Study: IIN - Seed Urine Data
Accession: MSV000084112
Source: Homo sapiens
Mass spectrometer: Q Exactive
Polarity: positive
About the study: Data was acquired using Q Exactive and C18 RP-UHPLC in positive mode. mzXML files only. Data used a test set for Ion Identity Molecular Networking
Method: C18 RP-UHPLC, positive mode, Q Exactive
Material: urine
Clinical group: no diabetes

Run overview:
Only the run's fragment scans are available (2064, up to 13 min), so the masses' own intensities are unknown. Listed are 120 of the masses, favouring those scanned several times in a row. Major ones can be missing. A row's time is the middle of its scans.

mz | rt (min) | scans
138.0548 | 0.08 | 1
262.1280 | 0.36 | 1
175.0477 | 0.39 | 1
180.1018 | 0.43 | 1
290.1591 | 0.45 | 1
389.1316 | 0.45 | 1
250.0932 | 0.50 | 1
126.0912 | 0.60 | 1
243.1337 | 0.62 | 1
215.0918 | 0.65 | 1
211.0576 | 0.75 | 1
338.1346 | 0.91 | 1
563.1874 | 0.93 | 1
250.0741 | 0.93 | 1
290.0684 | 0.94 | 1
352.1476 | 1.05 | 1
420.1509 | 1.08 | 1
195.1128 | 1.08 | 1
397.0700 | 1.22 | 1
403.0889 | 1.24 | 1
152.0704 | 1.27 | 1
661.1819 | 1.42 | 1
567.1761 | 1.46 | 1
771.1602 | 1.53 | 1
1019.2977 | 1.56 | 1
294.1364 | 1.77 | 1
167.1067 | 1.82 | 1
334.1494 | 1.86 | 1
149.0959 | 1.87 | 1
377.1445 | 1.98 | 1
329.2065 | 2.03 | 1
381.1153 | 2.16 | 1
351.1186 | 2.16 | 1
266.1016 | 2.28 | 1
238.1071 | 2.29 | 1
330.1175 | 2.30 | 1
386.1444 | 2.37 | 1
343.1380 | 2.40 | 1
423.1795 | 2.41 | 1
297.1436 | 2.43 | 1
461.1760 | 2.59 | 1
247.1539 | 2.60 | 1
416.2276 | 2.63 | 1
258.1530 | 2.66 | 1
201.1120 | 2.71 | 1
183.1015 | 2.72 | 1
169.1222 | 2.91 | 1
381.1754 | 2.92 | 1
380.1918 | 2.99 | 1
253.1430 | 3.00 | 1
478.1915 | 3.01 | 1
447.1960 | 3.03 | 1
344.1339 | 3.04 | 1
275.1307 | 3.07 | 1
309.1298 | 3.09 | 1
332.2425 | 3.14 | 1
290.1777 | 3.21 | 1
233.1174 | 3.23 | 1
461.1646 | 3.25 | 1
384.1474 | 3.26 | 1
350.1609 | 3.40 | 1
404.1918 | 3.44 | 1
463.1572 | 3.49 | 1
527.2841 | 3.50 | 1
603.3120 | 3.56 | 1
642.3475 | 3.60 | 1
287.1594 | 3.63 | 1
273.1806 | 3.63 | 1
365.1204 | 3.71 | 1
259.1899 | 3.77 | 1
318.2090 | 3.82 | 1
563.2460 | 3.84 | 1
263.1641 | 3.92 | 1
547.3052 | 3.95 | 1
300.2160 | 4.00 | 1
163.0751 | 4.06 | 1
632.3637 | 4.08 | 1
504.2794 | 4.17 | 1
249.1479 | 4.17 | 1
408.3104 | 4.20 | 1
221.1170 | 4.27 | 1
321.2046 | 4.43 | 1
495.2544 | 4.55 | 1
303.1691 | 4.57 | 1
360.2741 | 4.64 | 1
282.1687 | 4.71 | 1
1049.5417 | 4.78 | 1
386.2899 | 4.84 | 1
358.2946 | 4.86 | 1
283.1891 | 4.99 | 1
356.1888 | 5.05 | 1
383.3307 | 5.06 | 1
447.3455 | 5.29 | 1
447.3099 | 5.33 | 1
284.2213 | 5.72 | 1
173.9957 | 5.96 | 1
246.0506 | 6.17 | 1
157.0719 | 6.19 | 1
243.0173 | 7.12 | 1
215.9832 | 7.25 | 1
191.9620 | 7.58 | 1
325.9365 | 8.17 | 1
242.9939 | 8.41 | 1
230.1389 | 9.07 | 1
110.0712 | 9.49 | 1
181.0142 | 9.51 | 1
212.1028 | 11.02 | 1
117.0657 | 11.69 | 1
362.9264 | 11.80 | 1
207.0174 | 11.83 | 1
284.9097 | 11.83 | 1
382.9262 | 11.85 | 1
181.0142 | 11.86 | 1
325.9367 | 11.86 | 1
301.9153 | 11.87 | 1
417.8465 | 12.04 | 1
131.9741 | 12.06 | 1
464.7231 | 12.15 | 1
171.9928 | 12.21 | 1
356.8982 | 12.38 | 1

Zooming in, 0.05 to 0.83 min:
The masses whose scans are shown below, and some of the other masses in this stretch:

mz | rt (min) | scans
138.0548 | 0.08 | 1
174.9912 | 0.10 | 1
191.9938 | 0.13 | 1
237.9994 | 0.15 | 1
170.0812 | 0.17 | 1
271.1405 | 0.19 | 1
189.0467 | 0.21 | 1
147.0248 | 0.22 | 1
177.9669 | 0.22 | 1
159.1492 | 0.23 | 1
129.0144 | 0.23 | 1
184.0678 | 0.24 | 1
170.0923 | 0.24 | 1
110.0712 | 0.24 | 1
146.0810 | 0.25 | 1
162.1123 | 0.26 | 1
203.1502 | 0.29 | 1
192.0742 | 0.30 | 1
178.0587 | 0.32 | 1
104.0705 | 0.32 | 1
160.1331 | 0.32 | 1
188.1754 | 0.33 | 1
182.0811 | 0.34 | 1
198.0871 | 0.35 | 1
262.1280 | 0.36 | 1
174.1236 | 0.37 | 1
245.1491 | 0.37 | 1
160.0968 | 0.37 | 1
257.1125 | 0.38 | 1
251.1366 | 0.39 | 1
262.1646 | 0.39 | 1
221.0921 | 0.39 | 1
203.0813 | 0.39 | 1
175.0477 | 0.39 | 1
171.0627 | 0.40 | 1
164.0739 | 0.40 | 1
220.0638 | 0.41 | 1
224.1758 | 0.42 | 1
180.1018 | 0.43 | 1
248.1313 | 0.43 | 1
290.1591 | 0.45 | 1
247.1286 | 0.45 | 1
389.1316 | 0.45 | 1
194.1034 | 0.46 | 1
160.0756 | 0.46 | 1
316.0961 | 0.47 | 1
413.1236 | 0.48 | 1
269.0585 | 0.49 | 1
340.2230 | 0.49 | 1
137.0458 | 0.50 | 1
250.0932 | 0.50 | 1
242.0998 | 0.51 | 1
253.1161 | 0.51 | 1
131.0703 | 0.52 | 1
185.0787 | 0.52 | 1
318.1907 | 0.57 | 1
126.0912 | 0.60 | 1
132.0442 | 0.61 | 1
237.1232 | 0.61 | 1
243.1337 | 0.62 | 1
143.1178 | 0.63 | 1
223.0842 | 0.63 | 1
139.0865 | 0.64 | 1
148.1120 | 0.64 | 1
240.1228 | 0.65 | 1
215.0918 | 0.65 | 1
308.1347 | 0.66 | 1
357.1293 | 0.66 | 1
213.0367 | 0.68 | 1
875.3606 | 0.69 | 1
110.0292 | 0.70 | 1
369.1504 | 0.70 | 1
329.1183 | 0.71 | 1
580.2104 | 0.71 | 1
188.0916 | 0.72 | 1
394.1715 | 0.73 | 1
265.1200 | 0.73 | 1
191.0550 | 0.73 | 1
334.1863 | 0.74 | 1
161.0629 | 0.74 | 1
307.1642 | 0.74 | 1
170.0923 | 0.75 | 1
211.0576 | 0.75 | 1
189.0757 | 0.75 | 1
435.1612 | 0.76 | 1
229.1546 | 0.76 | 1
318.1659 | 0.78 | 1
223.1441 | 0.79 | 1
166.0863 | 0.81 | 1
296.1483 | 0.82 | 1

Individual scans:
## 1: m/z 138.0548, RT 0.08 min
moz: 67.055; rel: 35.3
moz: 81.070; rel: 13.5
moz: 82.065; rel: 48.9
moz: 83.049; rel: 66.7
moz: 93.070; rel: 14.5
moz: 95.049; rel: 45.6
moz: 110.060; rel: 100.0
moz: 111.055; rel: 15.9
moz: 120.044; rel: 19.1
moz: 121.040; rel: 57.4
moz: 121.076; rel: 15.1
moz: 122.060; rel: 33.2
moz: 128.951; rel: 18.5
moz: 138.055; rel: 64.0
Ion formula C7H8NO2+; adduct and structure open.
Peak assignments:
- m/z 67.055 C5H7+ (C2HNO2 lost)
- m/z 82.065 C5H8N+ (C2O2 lost)
- m/z 83.049 C5H7O+ (C2HNO lost)
- m/z 95.049 C6H7O+ (HNCO lost)
- m/z 110.060 C6H8NO+ (CO lost)
- m/z 120.044 C7H6NO+ (H2O lost)
- m/z 138.055 precursor

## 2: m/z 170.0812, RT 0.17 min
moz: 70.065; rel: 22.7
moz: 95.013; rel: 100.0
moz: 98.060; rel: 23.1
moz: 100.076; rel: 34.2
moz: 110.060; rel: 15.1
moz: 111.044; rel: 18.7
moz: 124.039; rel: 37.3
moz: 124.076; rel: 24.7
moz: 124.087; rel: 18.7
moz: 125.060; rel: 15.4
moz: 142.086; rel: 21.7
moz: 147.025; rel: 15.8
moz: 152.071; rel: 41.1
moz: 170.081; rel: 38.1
Ion formula C8H12NO3+; adduct and structure open.
Peak assignments:
- m/z 70.065 C4H8N+
- m/z 95.013 C5H3O2+ (C3H9NO lost)
- m/z 98.060 C5H8NO+ (C3H4O2 lost)
- m/z 100.076 C5H10NO+ (C3H2O2 lost)
- m/z 110.060 C6H8NO+ (C2H4O2 lost)
- m/z 111.044 C6H7O2+ (C2H5NO lost)
- m/z 124.039 C6H6NO2+ (C2H6O lost)
- m/z 124.076 C7H10NO+ (CH2O2 lost)
- m/z 125.060 C7H9O2+ (CH3NO lost)
- m/z 142.086 C7H12NO2+ (CO lost)
- m/z 152.071 C8H10NO2+ (H2O lost)
- m/z 170.081 precursor

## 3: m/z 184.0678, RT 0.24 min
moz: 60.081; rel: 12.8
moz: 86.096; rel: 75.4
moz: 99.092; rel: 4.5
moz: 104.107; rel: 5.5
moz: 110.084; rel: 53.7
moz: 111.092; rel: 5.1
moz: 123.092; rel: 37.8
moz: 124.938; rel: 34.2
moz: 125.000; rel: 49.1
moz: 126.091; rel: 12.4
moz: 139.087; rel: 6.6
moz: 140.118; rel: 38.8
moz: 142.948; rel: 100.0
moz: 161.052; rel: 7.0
Small ions: 139.087 C7H11N2O+, 123.092 C7H11N2+, 111.092 C6H11N2+, 60.081 C3H10N+.

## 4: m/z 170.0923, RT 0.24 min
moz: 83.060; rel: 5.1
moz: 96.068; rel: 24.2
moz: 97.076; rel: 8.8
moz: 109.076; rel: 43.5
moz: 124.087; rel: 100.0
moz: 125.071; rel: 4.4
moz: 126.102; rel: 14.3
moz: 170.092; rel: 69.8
Putatively 3-methylhistidine (C7H11N3O2, [M+H]+): C(c1cncn1C)C(N)C(=O)O The isomer 1-Methyl-L-histidine (Cn1cnc(CC(N)C(=O)O)c1) fits about as well. Compound class: Carboxylic acids and derivatives.
Peak assignments:
- m/z 83.060 C4H7N2+ (C3H5NO2 lost)
- m/z 97.076 C5H9N2+ (C2H3NO2 lost)
- m/z 109.076 C6H9N2+ (CH3NO2 lost)
- m/z 124.087 C6H10N3+ (CH2O2 lost)
- m/z 125.071 C6H9N2O+ (CH3NO lost)
- m/z 126.102 C6H12N3+ (CO2 lost)
- m/z 170.092 precursor

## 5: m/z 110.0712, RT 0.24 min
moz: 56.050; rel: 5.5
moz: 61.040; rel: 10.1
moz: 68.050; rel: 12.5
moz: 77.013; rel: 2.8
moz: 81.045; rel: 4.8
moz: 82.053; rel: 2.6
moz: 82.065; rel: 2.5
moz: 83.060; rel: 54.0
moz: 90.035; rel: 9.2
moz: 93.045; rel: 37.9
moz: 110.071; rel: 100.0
Ion C5H8N3+, likely [M+H]+ of C5H7N3; structure open.
Ranked candidates for C5H7N3 [M+H]+:
- 0.07 2-(1H-imidazol-5-yl)ethenamine, NC=Cc1cnc[nH]1
- 0.04 3,4-diaminopyridine, N=c1cc[nH]cc1N
- 0.89 none of these
Peak assignments:
- m/z 56.050 C3H6N+ (C2H2N2 lost)
- m/z 68.050 C4H6N+ (CH2N2 lost)
- m/z 81.045 C4H5N2+ (CH3N lost)
- m/z 83.060 C4H7N2+ (HCN lost)
- m/z 93.045 C5H5N2+ (NH3 lost)
- m/z 110.071 precursor

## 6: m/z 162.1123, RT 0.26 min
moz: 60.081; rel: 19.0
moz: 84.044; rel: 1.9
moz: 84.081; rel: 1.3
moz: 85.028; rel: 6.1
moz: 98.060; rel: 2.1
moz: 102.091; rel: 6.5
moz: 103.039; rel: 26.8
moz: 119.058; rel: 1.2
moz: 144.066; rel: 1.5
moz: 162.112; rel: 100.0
Ion formula C7H16NO3+; adduct and structure open.
Peak assignments:
- m/z 60.081 C3H10N+
- m/z 84.044 C4H6NO+
- m/z 84.081 C5H10N+ (C2H6O3 lost)
- m/z 85.028 C4H5O2+
- m/z 98.060 C5H8NO+
- m/z 102.091 C5H12NO+ (C2H4O2 lost)
- m/z 103.039 C4H7O3+ (C3H9N lost)
- m/z 162.112 precursor

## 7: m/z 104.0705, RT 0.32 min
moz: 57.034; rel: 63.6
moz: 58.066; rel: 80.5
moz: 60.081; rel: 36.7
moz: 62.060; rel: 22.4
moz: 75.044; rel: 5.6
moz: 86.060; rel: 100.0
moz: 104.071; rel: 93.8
Ion formula C4H10NO2+; adduct and structure open. Likely class: Carboxylic acids and derivatives. May be an in-source fragment.
Peak assignments:
- m/z 57.034 C3H5O+ (CH5NO lost)
- m/z 58.066 C3H8N+ (CH2O2 lost)
- m/z 60.081 C3H10N+ (CO2 lost)
- m/z 62.060 C2H8NO+ (C2H2O lost)
- m/z 75.044 C3H7O2+ (CH3N lost)
- m/z 86.060 C4H8NO+ (H2O lost)
- m/z 104.071 precursor

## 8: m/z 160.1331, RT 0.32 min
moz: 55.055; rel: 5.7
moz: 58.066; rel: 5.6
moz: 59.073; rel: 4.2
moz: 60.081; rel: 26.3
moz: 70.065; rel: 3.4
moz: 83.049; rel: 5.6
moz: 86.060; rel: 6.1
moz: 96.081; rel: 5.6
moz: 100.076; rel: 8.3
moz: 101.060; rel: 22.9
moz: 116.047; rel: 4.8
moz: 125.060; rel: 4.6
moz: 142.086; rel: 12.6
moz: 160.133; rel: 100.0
Ion formula C8H18NO2+; adduct and structure open.
Peak assignments:
- m/z 55.055 C4H7+
- m/z 58.066 C3H8N+
- m/z 60.081 C3H10N+
- m/z 70.065 C4H8N+ (C4H10O2 lost)
- m/z 83.049 C5H7O+
- m/z 86.060 C4H8NO+ (C4H10O lost)
- m/z 96.081 C6H10N+
- m/z 100.076 C5H10NO+ (C3H8O lost)
- m/z 101.060 C5H9O2+ (C3H9N lost)
- m/z 160.133 precursor

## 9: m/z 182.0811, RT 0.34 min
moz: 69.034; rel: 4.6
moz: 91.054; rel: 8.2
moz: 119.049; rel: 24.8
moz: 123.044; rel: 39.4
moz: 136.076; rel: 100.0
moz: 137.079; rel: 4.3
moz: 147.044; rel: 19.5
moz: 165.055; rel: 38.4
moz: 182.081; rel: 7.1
Level 2: Tyrosine | C9H11NO3 | [M+H]+ | NC(Cc1ccc(O)cc1)C(=O)O. Class: Organic acids and derivatives > Carboxylic acids and derivatives.
Peak assignments:
- m/z 91.054 C7H7+ (C2H5NO3 lost)
- m/z 119.049 C8H7O+ (CH5NO2 lost)
- m/z 123.044 C7H7O2+ (C2H5NO lost)
- m/z 136.076 C8H10NO+ (CH2O2 lost)
- m/z 147.044 C9H7O2+ (H2O + NH3 lost)
- m/z 165.055 C9H9O3+ (NH3 lost)
- m/z 182.081 precursor

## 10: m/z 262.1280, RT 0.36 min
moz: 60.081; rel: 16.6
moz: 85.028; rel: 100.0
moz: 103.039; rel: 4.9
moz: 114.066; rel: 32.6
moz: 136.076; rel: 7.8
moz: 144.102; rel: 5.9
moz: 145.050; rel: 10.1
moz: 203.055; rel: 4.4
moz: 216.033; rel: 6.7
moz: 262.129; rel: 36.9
Lipid: CAR 4:1;O2 (C11H19NO6, [M+H]+).
Peak assignments:
- m/z 60.081 C3H10N+
- m/z 85.028 C4H5O2+
- m/z 103.039 C4H7O3+
- m/z 136.076 C8H10NO+
- m/z 144.102 C7H14NO2+
- m/z 145.050 C6H9O4+
- m/z 203.055 C8H11O6+ (C3H9N lost)
- m/z 262.129 precursor

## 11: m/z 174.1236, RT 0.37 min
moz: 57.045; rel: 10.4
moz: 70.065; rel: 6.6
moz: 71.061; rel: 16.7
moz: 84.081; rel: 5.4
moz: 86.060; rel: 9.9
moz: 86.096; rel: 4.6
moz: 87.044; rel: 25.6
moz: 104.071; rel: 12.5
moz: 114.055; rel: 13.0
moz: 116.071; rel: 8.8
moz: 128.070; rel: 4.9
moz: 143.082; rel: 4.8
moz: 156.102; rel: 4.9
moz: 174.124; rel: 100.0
Ion C7H16N3O2+, likely [M+H]+ of C7H15N3O2; structure open. Likely class: Carboxylic acids and derivatives.
Ranked candidates for C7H15N3O2 [M+H]+:
- 0.22 CN=C(NC)NCCCC(=O)O (in silico)
- 0.78 none of these
Peak assignments:
- m/z 57.045 C2H5N2+
- m/z 70.065 C4H8N+
- m/z 71.061 C3H7N2+
- m/z 84.081 C5H10N+ (C2H6N2O2 lost)
- m/z 86.060 C4H8NO+ (C3H8N2O lost)
- m/z 86.096 C5H12N+ (C2H4N2O2 lost)
- m/z 87.044 C4H7O2+ (C3H9N3 lost)
- m/z 104.071 C4H10NO2+ (C3H6N2 lost)
- m/z 114.055 C5H8NO2+ (C2H8N2 lost)
- m/z 116.071 C5H10NO2+ (C2H6N2 lost)
- m/z 128.070 C6H10NO2+ (CH6N2 lost)
- m/z 143.082 C6H11N2O2+ (CH5N lost)
- m/z 174.124 precursor

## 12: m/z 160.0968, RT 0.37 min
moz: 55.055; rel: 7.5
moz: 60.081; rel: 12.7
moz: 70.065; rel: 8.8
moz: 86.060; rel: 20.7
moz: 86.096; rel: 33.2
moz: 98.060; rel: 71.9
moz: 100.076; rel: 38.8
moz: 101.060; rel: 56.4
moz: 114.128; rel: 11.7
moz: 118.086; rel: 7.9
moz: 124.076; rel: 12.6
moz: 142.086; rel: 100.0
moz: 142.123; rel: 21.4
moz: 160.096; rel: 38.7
Ion formula C7H14NO3+; adduct and structure open. Likely class: Pyrrolidines.
Peak assignments:
- m/z 55.055 C4H7+
- m/z 60.081 C3H10N+
- m/z 70.065 C4H8N+ (C3H6O3 lost)
- m/z 86.060 C4H8NO+ (C3H6O2 lost)
- m/z 86.096 C5H12N+ (C2H2O3 lost)
- m/z 98.060 C5H8NO+ (C2H6O2 lost)
- m/z 100.076 C5H10NO+ (C2H4O2 lost)
- m/z 101.060 C5H9O2+ (C2H5NO lost)
- m/z 118.086 C5H12NO2+ (C2H2O lost)
- m/z 124.076 C7H10NO+ (2 H2O lost)
- m/z 142.086 C7H12NO2+ (H2O lost)
- m/z 160.096 precursor

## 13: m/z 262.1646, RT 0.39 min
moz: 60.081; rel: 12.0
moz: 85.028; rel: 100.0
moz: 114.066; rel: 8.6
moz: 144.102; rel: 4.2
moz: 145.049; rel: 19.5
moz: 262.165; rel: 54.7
Lipid: CAR 5:0;O (C12H23NO5, [M+H]+).
Peak assignments:
- m/z 60.081 C3H10N+
- m/z 85.028 C4H5O2+
- m/z 144.102 C7H14NO2+
- m/z 145.049 C6H9O4+
- m/z 262.165 precursor

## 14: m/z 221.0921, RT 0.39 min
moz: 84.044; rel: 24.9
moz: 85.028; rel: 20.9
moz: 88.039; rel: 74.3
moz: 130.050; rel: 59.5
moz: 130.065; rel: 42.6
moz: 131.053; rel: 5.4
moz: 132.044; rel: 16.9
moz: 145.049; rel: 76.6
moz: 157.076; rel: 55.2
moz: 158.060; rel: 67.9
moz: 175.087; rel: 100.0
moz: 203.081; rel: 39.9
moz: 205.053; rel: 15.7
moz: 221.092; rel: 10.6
Ion C11H13N2O3+, likely [M+H]+ of C11H12N2O3; structure open.
Ranked candidates for C11H12N2O3 [M+H]+:
- 0.33 Oxindolylalanine, NC(CC1C(=O)Nc2ccccc21)C(=O)O
- 0.12 O=C(O)C1CC2(O)c3ccccc3NC2N1
- 0.05 O=CC1CC2(O)c3ccccc3NC2(O)N1
- 0.50 none of these
Peak assignments:
- m/z 84.044 C4H6NO+
- m/z 85.028 C4H5O2+
- m/z 88.039 C3H6NO2+
- m/z 130.050 C5H8NO3+ (C6H5N lost)
- m/z 130.065 C9H8N+ (C2H5NO3 lost)
- m/z 132.044 C8H6NO+ (C3H7NO2 lost)
- m/z 157.076 C10H9N2+ (CH2O2 + H2O lost)
- m/z 158.060 C10H8NO+ (CH5NO2 lost)
- m/z 175.087 C10H11N2O+ (CH2O2 lost)
- m/z 203.081 C11H11N2O2+ (H2O lost)
- m/z 221.092 precursor

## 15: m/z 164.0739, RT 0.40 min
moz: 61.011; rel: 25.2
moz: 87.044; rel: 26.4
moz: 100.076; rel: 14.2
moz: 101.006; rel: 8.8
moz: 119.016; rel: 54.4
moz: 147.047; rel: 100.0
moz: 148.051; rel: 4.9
Ion formula C6H14NO2S+; adduct and structure open. Likely class: Carboxylic acids and derivatives.
Peak assignments:
- m/z 61.011 C2H5S+
- m/z 87.044 C4H7O2+ (C2H7NS lost)
- m/z 100.076 C5H10NO+ (CH4OS lost)
- m/z 101.006 C4H5OS+
- m/z 119.016 C4H7O2S+ (C2H7N lost)
- m/z 147.047 C6H11O2S+ (NH3 lost)

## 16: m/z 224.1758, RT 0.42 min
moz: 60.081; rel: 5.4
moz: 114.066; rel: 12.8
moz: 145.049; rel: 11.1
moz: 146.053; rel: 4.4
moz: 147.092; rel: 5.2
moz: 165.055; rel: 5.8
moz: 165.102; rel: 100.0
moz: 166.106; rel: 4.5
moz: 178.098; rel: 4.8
Precursor loses C3H9N to 165.102. Small ions: 165.102 C9H13N2O+, 60.081 C3H10N+. Formula candidates: C12H22N3O+ 0.19.

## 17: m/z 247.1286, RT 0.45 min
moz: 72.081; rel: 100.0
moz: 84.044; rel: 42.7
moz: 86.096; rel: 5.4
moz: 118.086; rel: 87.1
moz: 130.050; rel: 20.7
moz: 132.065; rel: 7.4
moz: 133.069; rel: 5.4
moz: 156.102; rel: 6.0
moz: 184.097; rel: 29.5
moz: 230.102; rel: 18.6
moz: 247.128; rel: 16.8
Likely gamma-glutamylvaline, CC(C)C(NC(=O)CCC(N)C(=O)O)C(=O)O (C10H18N2O5, [M+H]+). Likely class: Carboxylic acids and derivatives.
Ranked candidates for C10H18N2O5 [M+H]+:
- 0.70 gamma-glutamylvaline, CC(C)C(NC(=O)CCC(N)C(=O)O)C(=O)O
- 0.04 2-amino-5-[[(1S)-1-carboxybutyl]amino]-5-oxopentanoic acid, CCCC(NC(=O)CCC(N)C(=O)O)C(=O)O
- 0.26 none of these
Peak assignments:
- m/z 72.081 C4H10N+ valine immonium
- m/z 84.044 C4H6NO+
- m/z 86.096 C5H12N+
- m/z 118.086 C5H12NO2+ (piece *NC(C(=O)O)C(C)C)
- m/z 130.050 C5H8NO3+ (piece *C(=O)CCC(N)C(=O)O)
- m/z 132.065 C5H10NO3+ (piece *C(=O)CCC(N)C(=O)O)
- m/z 156.102 C8H14NO2+ (C2H5NO3 lost)
- m/z 184.097 C9H14NO3+ (CH5NO2 lost)
- m/z 230.102 C10H16NO5+ (NH3 lost)
- m/z 247.128 precursor

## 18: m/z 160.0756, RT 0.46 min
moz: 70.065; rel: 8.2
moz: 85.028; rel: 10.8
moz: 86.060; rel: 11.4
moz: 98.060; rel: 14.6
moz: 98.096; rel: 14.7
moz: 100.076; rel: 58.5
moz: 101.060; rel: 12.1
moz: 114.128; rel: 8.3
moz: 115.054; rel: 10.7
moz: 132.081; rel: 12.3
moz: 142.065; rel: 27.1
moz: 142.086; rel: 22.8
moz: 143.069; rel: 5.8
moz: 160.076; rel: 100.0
Ion C10H10NO+, likely [M+H]+ of C10H9NO; structure open.

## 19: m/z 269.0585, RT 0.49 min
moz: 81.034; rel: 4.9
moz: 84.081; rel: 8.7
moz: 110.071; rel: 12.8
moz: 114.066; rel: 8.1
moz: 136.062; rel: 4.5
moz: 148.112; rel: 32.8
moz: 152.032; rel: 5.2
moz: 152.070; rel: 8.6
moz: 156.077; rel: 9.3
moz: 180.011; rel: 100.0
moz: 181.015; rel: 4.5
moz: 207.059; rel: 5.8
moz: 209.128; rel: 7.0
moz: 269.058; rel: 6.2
Small ions: 84.081 C5H10N+.

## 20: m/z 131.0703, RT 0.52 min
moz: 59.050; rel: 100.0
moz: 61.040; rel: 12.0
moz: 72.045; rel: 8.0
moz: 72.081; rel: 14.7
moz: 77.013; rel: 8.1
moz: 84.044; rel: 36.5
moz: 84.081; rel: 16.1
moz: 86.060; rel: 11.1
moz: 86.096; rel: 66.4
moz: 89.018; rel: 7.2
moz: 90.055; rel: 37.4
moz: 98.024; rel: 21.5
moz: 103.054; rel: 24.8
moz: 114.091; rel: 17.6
Small ions: 90.055 C3H8NO2+, 86.060 C4H8NO+, 84.044 C4H6NO+, 72.045 C3H6NO+, 59.050 C3H7O+. Possible markers: 84.044 (glutamate or glutamine fragment).

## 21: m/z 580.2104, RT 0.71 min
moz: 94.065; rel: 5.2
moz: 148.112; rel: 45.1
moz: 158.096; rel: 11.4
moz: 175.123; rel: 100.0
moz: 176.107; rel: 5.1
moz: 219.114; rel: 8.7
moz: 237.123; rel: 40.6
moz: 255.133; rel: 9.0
Small ions: 158.096 C11H12N+, 148.112 C10H14N+, 94.065 C6H8N+.

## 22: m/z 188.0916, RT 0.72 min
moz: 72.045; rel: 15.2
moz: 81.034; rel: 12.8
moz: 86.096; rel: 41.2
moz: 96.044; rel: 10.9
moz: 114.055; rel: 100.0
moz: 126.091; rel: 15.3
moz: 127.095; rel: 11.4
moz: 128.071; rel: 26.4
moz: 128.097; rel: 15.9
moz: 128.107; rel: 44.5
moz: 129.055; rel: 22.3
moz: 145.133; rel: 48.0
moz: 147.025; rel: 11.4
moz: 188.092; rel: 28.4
Ion C8H14NO4+, likely [M+H]+ of C8H13NO4; structure open.
Peak assignments:
- m/z 72.045 C3H6NO+
- m/z 81.034 C5H5O+
- m/z 86.096 C5H12N+
- m/z 96.044 C5H6NO+ (C3H8O3 lost)
- m/z 114.055 C5H8NO2+ (C3H6O2 lost)
- m/z 126.091 C7H12NO+ (CH2O3 lost)
- m/z 128.071 C6H10NO2+ (C2H4O2 lost)
- m/z 129.055 C6H9O3+ (C2H5NO lost)
- m/z 188.092 precursor

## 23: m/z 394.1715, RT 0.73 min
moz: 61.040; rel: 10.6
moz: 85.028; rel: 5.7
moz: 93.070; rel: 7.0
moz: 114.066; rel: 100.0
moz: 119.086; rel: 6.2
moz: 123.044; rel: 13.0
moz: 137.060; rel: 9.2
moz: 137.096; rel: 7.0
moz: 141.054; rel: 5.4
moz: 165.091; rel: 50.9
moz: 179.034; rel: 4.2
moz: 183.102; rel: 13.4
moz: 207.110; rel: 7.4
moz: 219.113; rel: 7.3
Best ion formula, uncertain: C16H28NO10+. Another ion of the same compound would help confirm this.

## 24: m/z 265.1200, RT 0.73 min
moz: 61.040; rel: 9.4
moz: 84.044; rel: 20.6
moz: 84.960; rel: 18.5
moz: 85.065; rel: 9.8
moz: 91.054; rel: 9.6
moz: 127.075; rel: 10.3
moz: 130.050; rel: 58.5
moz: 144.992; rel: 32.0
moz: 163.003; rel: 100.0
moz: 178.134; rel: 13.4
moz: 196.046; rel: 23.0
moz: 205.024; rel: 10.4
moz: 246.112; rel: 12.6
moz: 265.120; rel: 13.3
Small ions: 130.050 C5H8NO3+, 127.075 C7H11O2+, 91.054 C7H7+, 85.065 C5H9O+, 84.044 C4H6NO+. Possible markers: 84.044 (glutamate or glutamine fragment).

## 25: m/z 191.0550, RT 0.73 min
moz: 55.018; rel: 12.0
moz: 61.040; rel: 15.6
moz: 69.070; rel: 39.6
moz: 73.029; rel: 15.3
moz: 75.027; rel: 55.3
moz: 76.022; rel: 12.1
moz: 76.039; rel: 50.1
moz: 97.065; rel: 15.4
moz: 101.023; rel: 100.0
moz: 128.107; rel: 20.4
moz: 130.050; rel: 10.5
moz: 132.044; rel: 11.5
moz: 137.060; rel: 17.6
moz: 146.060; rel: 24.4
Ion C7H11O6+, likely [M+H]+ of C7H10O6; structure open. Much of the strong signal is not assigned to this ion.

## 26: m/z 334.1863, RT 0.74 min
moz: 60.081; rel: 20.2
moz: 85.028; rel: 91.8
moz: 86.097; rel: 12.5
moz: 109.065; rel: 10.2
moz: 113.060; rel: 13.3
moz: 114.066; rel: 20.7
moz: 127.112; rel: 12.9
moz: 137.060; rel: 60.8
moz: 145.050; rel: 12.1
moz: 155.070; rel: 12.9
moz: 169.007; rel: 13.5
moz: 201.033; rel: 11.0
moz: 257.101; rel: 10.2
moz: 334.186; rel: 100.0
Probably CAR 8:1;O3, C15H27NO7, as [M+H]+.
Peak assignments:
- m/z 60.081 C3H10N+
- m/z 85.028 C4H5O2+
- m/z 86.097 C5H12N+
- m/z 109.065 C7H9O+
- m/z 113.060 C6H9O2+
- m/z 127.112 C8H15O+
- m/z 137.060 C8H9O2+
- m/z 145.050 C6H9O4+
- m/z 155.070 C8H11O3+
- m/z 257.101 C12H17O6+
- m/z 334.186 precursor

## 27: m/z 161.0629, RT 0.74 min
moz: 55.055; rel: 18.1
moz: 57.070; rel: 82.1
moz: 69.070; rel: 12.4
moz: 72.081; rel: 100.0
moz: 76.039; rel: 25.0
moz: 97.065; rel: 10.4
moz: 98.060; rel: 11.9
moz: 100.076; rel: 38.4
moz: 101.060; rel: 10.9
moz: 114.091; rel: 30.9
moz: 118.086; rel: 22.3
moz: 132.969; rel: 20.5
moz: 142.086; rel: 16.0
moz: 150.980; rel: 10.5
Best ion formula, uncertain: C7H13O2S+. Another ion of the same compound would help confirm this. Much of the strong signal is not assigned to this ion.

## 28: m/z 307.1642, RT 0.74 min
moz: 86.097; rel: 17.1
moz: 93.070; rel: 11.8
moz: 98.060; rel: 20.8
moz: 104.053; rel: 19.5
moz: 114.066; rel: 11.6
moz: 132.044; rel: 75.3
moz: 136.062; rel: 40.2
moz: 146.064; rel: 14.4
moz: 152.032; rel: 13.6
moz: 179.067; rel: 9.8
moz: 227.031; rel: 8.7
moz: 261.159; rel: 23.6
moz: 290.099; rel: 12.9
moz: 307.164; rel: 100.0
Best ion formula, uncertain: C16H23N2O4+. This scan alone may not settle the call.
Peak assignments:
- m/z 86.097 C5H12N+
- m/z 93.070 C7H9+
- m/z 98.060 C5H8NO+
- m/z 132.044 C8H6NO+
- m/z 261.159 C15H21N2O2+ (CH2O2 lost)
- m/z 307.164 precursor

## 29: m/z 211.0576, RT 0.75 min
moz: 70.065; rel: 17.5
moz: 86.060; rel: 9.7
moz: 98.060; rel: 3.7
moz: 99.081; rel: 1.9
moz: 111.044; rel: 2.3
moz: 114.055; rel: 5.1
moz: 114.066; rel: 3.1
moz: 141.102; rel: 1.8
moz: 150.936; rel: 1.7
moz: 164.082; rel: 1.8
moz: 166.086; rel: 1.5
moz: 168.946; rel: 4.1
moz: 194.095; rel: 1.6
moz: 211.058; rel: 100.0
Small ions: 114.066 C4H8N3O+, 111.044 C6H7O2+, 99.081 C6H11O+.

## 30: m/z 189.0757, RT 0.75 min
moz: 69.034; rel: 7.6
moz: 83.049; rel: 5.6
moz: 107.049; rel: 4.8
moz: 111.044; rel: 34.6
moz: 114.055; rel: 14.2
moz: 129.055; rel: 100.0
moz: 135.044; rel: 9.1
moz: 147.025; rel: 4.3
Ion C8H13O5+, likely [M+H]+ of C8H12O5; structure open.
Ranked candidates for C8H12O5 [M+H]+:
- 0.41 2-[(2S,5R)-5-(carboxymethyl)oxolan-2-yl]acetic acid, O=C(O)CC1CCC(CC(=O)O)O1
- 0.59 none of these
Peak assignments:
- m/z 69.034 C4H5O+
- m/z 83.049 C5H7O+
- m/z 107.049 C7H7O+
- m/z 111.044 C6H7O2+ (C2H6O3 lost)
- m/z 129.055 C6H9O3+ (C2H4O2 lost)
- m/z 135.044 C8H7O2+ (3 H2O lost)

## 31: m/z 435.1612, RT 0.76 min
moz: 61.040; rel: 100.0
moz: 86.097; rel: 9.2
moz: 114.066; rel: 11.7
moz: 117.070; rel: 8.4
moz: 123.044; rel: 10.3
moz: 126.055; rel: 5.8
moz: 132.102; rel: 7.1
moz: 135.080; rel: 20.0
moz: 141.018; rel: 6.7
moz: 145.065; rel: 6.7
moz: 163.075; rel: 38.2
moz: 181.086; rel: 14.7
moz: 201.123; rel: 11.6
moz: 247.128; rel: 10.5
Formula candidates: C17H27N2O11+ 0.54. Top candidate: [M+H]+ of C17H26N2O11. Under C17H27N2O11+: fragments: 247.128 C10H19N2O5+, 201.123 C9H17N2O3+, 181.086 C10H13O3+, 163.075 C10H11O2+, 145.065 C10H9O+, 141.018 C6H5O4+, 135.080 C9H11O+, 132.102 C6H14NO2+, 126.055 C6H8NO2+, 123.044 C7H7O2+, 117.070 C9H9+, 86.097 C5H12N+.

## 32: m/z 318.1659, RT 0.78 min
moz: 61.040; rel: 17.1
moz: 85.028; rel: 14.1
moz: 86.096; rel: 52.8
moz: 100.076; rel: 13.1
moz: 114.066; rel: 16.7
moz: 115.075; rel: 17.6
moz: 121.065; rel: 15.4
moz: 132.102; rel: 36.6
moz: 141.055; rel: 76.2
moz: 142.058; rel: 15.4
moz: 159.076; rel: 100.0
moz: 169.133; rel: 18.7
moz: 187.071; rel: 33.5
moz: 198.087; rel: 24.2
Best ion formula, uncertain: C13H24N3O6+.
Ranked candidates for C13H23N3O6 [M+H]+:
- 0.14 Gly-Glu-Leu, CC(C)CC(NC(=O)C(CCC(=O)O)NC(=O)CN)C(=O)O
- 0.07 Gly-Glu-Ile, CCC(C)C(NC(=O)C(CCC(=O)O)NC(=O)CN)C(=O)O
- 0.07 Asp-Ala-Ile, CCC(C)C(NC(=O)C(C)NC(=O)C(N)CC(=O)O)C(=O)O
- 0.06 Ala-Asp-Leu, CC(C)CC(NC(=O)C(CC(=O)O)NC(=O)C(C)N)C(=O)O
- 0.05 Ala-Asp-Ile, CCC(C)C(NC(=O)C(CC(=O)O)NC(=O)C(C)N)C(=O)O
- 0.61 none of these
Peak assignments:
- m/z 85.028 C4H5O2+
- m/z 86.096 C5H12N+
- m/z 100.076 C5H10NO+
- m/z 114.066 C4H8N3O+
- m/z 115.075 C6H11O2+
- m/z 121.065 C8H9O+
- m/z 132.102 C6H14NO2+
- m/z 141.055 C7H9O3+
- m/z 159.076 C6H11N2O3+
- m/z 169.133 C9H17N2O+
- m/z 187.071 C7H11N2O4+
- m/z 198.087 C8H12N3O3+

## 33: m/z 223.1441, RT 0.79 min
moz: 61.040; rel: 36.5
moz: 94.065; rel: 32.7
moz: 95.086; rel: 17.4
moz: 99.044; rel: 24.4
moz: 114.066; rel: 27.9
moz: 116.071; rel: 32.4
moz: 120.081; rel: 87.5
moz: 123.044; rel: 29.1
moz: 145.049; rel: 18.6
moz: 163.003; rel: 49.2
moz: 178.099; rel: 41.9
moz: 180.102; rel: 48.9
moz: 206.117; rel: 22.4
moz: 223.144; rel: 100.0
Best ion formula, uncertain: C12H19N2O2+.
Peak assignments:
- m/z 94.065 C6H8N+
- m/z 95.086 C7H11+
- m/z 99.044 C5H7O2+
- m/z 116.071 C5H10NO2+
- m/z 120.081 C8H10N+
- m/z 123.044 C7H7O2+
- m/z 178.099 C11H14O2+•
- m/z 180.102 C10H14NO2+ (C2H5N lost)
- m/z 206.117 C12H16NO2+ (NH3 lost)
- m/z 223.144 precursor

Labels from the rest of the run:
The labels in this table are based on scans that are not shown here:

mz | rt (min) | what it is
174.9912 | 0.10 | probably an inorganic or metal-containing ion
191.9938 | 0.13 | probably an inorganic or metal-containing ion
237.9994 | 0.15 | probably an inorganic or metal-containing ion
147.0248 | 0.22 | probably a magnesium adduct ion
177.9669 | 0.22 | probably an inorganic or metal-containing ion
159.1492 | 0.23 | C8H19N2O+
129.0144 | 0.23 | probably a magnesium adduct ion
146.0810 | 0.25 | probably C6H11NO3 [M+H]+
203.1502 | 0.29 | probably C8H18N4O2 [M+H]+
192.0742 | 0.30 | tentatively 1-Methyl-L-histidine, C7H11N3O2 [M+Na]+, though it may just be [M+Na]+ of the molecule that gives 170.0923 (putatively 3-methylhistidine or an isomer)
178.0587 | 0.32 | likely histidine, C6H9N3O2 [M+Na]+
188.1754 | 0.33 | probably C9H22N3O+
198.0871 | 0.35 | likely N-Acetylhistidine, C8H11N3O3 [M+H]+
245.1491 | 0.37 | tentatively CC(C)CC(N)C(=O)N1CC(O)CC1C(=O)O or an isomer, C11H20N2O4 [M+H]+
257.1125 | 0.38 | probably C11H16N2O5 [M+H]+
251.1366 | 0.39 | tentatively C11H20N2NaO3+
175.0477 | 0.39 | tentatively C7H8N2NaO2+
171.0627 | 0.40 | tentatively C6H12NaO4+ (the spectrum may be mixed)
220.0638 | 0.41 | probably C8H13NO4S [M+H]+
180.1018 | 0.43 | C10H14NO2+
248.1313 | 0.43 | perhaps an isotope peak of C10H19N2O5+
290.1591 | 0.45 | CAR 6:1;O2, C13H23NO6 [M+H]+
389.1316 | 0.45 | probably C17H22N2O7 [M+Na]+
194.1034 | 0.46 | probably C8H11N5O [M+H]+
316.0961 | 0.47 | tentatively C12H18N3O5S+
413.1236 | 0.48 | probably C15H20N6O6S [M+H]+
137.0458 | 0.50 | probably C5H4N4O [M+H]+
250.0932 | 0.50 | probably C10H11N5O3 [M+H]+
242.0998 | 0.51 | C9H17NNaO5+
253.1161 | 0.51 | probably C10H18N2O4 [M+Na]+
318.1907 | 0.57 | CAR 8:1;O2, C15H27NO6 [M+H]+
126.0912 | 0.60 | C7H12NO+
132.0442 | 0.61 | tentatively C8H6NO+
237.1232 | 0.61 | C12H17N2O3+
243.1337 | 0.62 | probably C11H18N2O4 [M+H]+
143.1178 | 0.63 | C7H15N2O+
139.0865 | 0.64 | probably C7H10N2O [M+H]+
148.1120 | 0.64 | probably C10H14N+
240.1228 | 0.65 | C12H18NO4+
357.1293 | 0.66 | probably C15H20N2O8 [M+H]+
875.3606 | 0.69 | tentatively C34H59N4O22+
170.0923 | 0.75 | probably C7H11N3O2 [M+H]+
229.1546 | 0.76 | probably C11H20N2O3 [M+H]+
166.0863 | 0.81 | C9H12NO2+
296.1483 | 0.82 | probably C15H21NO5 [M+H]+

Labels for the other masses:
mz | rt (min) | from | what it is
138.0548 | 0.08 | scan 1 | C7H8NO2+
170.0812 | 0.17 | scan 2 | C8H12NO3+
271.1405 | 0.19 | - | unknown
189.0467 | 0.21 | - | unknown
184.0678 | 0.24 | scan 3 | unknown
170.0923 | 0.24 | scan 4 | putatively 3-methylhistidine or an isomer, C7H11N3O2 [M+H]+
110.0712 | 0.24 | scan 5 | probably C5H7N3 [M+H]+
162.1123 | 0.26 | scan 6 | C7H16NO3+
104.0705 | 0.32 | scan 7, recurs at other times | C4H10NO2+ (perhaps background, or a peak's tail)
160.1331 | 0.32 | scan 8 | C8H18NO2+
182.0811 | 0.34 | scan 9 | putatively Tyrosine, C9H11NO3 [M+H]+
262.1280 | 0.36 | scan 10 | CAR 4:1;O2, C11H19NO6 [M+H]+
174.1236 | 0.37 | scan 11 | probably C7H15N3O2 [M+H]+
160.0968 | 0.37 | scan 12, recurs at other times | C7H14NO3+ (perhaps background, or a peak's tail)
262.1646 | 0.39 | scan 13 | CAR 5:0;O, C12H23NO5 [M+H]+
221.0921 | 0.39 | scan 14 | probably C11H12N2O3 [M+H]+
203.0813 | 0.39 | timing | probably [M+H-H2O]+ of the molecule that gives 221.0921 (C11H12N2O3)
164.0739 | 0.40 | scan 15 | C6H14NO2S+
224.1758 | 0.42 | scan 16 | unknown
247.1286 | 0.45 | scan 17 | likely gamma-glutamylvaline, C10H18N2O5 [M+H]+
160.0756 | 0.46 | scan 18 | probably C10H9NO [M+H]+
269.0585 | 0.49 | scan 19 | unknown
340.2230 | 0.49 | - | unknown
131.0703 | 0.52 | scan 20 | unknown
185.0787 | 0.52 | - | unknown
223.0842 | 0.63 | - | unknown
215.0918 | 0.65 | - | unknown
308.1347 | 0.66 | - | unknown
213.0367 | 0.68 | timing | probably [M+Na]+ of the molecule that gives 191.0550 (C7H10O6)
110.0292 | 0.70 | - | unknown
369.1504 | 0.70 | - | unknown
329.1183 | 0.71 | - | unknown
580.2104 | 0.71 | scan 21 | unknown
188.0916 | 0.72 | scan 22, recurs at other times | probably C8H13NO4 [M+H]+ (perhaps background, or a peak's tail)
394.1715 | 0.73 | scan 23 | tentatively C16H28NO10+
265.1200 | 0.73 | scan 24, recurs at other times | unknown (perhaps background, or a peak's tail)
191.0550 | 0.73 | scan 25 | probably C7H10O6 [M+H]+ (the spectrum may be mixed)
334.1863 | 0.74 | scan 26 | likely CAR 8:1;O3, C15H27NO7 [M+H]+
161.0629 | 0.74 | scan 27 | tentatively C7H13O2S+ (the spectrum may be mixed)
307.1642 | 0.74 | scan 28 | tentatively C16H23N2O4+
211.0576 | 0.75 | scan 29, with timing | probably [M+Na]+ of the molecule that gives 189.0757 (C8H12O5)
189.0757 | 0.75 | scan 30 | probably C8H12O5 [M+H]+
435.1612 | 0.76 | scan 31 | unknown
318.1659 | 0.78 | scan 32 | tentatively C13H24N3O6+
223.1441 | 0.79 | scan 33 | tentatively C12H19N2O2+

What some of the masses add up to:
- At 0.39 min, 2 masses probably come from one molecule, C11H12N2O3: 221.0921 [M+H]+ and 203.0813 [M+H-H2O]+.
- At 0.73 min, 2 masses probably come from one molecule, C7H10O6: 191.0550 [M+H]+ and 213.0367 [M+Na]+.
- At 0.75 min, 2 masses probably come from one molecule, C8H12O5: 189.0757 [M+H]+ and 211.0576 [M+Na]+.